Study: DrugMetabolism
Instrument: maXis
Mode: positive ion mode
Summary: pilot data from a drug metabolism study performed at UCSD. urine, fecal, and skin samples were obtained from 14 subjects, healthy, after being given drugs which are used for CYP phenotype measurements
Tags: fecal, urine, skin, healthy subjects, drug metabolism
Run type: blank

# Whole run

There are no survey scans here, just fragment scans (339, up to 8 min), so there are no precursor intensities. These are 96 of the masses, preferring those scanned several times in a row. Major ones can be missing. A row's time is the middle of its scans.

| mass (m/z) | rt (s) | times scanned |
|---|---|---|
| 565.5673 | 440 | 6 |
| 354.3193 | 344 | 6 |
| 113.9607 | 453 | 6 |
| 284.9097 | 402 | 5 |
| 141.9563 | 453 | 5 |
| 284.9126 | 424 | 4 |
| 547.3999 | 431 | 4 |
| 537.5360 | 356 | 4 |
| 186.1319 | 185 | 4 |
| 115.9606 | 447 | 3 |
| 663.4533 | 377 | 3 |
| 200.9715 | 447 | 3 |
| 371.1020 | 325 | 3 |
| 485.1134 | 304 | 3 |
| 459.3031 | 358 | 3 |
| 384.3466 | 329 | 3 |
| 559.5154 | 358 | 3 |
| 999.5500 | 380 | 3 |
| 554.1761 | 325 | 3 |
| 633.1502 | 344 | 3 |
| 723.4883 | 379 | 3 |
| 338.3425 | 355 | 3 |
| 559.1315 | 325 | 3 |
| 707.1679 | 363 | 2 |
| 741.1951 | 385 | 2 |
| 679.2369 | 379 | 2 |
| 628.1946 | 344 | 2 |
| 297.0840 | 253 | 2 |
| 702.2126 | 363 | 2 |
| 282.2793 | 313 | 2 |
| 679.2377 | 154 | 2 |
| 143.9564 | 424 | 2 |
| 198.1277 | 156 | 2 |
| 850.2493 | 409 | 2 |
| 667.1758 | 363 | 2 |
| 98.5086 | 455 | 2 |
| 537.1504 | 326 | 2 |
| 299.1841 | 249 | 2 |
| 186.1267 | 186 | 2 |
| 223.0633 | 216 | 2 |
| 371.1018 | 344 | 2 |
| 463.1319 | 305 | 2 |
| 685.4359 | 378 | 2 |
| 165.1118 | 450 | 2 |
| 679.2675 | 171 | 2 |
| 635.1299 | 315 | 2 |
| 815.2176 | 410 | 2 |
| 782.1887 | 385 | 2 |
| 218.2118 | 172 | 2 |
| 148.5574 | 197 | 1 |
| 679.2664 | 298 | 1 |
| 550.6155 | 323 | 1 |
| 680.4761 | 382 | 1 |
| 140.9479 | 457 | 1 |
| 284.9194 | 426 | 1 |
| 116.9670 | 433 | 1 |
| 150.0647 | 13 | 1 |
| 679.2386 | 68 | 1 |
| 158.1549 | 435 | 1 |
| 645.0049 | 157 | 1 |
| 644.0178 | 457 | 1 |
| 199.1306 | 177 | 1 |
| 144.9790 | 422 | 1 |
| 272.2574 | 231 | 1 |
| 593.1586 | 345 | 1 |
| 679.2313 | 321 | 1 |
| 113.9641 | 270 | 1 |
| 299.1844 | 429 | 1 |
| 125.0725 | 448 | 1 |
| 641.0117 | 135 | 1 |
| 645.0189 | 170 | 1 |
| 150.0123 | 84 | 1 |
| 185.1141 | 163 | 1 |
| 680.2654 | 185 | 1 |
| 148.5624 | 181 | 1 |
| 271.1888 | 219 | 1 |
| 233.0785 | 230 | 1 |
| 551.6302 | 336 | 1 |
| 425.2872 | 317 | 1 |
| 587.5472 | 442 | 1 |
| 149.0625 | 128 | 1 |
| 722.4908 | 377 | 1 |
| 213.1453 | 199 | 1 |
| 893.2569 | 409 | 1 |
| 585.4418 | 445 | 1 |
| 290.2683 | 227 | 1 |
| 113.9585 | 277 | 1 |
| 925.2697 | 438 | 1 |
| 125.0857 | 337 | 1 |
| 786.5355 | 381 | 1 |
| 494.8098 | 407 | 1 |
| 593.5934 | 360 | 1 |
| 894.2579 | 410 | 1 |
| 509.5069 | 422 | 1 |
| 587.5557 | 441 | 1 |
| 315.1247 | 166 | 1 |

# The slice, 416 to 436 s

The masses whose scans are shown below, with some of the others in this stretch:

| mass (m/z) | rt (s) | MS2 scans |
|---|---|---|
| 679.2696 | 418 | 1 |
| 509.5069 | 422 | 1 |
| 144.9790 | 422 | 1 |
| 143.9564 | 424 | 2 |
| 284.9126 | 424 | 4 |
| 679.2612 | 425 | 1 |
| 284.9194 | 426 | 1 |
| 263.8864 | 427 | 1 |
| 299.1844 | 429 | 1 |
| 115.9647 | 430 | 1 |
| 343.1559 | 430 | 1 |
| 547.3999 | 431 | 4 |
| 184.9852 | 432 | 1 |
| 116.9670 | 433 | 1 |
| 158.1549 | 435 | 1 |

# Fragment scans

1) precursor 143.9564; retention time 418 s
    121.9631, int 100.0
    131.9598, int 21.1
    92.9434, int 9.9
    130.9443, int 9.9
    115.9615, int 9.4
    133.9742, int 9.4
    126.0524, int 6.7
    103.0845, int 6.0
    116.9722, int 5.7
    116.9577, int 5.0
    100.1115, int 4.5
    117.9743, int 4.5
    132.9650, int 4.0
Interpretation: Reads as inorganic or metal-containing ion. A better scan would help confirm this. Confidence 0.74.

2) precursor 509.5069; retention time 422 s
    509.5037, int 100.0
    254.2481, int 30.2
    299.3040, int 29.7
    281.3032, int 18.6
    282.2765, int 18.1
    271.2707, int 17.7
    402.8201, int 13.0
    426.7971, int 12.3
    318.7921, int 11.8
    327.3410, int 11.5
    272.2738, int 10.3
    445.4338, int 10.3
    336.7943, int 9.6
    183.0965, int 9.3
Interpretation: Composition C32H65N2O2+; not identified further. A better scan would help confirm this.

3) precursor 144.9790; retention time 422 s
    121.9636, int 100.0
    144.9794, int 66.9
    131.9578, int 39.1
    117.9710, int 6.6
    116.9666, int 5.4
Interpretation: Reads as inorganic or metal-containing ion. A better scan would help confirm this. Confidence 0.61.

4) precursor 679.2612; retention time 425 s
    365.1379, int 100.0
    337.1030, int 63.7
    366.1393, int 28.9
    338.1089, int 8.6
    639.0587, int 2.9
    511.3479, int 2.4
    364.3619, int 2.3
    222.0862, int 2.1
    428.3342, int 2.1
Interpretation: No confident match or formula.

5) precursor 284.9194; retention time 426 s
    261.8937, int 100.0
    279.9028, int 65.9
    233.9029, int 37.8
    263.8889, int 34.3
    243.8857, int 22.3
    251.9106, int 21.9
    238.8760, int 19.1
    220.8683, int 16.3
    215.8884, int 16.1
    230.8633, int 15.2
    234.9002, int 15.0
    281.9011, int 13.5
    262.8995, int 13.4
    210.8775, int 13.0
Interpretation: Reads as inorganic or metal-containing ion. Confidence 0.80.

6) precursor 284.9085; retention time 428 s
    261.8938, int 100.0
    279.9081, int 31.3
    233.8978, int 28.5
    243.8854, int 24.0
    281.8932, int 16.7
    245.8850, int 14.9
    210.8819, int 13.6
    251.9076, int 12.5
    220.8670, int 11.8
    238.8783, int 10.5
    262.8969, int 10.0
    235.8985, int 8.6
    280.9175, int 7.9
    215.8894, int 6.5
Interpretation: Reads as inorganic or metal-containing ion. A better scan would help confirm this. Confidence 0.69.

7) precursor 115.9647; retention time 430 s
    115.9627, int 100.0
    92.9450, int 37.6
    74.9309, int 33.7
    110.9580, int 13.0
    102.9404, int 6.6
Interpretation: Reads as inorganic or metal-containing ion. A better scan would help confirm this. Confidence 0.78.

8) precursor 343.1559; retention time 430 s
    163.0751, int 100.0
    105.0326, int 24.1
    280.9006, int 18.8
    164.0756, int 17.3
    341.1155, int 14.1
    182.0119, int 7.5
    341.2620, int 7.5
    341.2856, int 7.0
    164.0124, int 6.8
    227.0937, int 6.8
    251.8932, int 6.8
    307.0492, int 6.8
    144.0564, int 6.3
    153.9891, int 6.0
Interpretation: [M+H]+ of C20H22O5; probably Di(propylene glycol) dibenzoate, CC(COCC(C)OC(=O)c1ccccc1)OC(=O)c1ccccc1 or a near isomer. Confidence 0.75.
Peak formulas, by exact mass:
105.0326 = C7H5O+
163.0751 = C10H11O2+ (C10H12O3 lost)
Possible structures for C20H22O5 [M+H]+ (probability):
Di(propylene glycol) dibenzoate, CC(COCC(C)OC(=O)c1ccccc1)OC(=O)c1ccccc1, p=0.43
2-(2-benzoyloxypropoxy)propyl benzoate, CC(COC(=O)c1ccccc1)OCC(C)OC(=O)c1ccccc1, p=0.05
3-(3-benzoyloxypropoxy)propyl benzoate, O=C(OCCCOCCCOC(=O)c1ccccc1)c1ccccc1, p=0.03
something else, p=0.49

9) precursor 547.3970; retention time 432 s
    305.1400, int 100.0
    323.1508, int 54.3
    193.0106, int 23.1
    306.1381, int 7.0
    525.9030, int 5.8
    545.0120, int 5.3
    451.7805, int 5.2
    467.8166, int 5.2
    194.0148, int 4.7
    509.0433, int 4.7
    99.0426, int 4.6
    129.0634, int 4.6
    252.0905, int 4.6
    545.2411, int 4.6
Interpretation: C33H55O6+; most likely C33H54O6 as [M+H]+. No structure assigned. Confidence 0.82.
Peak formulas, by exact mass:
99.0426 = C5H7O2+
193.0106 = C9H5O5+
305.1400 = C17H21O5+
323.1508 = C17H23O6+
Possible structures for C33H54O6 [M+H]+ (probability):
Tris(2-ethylhexyl)trimellitate, CCCCC(CC)COC(=O)c1ccc(C(=O)OCC(CC)CCCC)c(C(=O)OCC(CC)CCCC)c1, p=0.20
trioctyl benzene-1,2,4-tricarboxylate, CCCCCCCCOC(=O)c1ccc(C(=O)OCCCCCCCC)c(C(=O)OCCCCCCCC)c1, p=0.17
tris(2-methylheptyl) benzene-1,2,4-tricarboxylate, CCCCCC(C)COC(=O)c1ccc(C(=O)OCC(C)CCCCC)c(C(=O)OCC(C)CCCCC)c1, p=0.12
trioctan-2-yl benzene-1,2,4-tricarboxylate, CCCCCCC(C)OC(=O)c1ccc(C(=O)OC(C)CCCCCC)c(C(=O)OC(C)CCCCCC)c1, p=0.04
CCCCCC(C)COC(=O)c1ccc(C(=O)OCCC(C)CCCC)c(C(=O)OCCCCC(C)CC)c1, p=0.04
something else, p=0.43

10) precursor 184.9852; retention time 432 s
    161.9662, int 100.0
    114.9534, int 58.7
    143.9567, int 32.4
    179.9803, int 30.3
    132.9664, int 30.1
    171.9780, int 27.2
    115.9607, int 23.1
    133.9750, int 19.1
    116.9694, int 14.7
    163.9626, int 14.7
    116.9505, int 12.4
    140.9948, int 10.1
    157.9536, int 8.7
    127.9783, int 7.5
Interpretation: Reads as inorganic or metal-containing ion. Confidence 0.80.

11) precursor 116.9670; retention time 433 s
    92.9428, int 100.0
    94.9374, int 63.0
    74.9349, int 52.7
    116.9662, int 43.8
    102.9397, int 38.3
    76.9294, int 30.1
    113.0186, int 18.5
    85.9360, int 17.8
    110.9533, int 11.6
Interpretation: Reads as inorganic or metal-containing ion. Confidence 0.80.

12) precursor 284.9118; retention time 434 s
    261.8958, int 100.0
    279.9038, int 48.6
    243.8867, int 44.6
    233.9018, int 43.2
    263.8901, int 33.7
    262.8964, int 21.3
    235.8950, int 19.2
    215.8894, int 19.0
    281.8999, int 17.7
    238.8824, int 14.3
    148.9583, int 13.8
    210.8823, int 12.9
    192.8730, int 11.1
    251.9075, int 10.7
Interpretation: Reads as inorganic or metal-containing ion. Confidence 0.80.

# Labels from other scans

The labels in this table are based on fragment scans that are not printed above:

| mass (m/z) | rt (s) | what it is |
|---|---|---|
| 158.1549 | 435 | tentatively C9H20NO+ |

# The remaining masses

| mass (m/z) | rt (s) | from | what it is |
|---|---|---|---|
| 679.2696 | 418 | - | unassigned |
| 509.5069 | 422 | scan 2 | probably C32H65N2O2+ |
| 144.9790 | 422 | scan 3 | probably an inorganic or metal-containing ion |
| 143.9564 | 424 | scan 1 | probably an inorganic or metal-containing ion |
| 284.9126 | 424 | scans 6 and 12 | probably an inorganic or metal-containing ion |
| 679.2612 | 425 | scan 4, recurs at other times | unassigned (perhaps background, or a peak's tail) |
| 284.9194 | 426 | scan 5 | probably an inorganic or metal-containing ion |
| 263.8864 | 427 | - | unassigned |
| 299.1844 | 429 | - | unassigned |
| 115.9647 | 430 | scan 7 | probably an inorganic or metal-containing ion |
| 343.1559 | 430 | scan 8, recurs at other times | likely Di(propylene glycol) dibenzoate or an isomer, C20H22O5 [M+H]+, usually a lab contaminant (perhaps background, or a peak's tail) |
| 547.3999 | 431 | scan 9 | probably C33H54O6 [M+H]+ |
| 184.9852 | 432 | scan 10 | probably an inorganic or metal-containing ion |
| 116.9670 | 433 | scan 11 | probably an inorganic or metal-containing ion |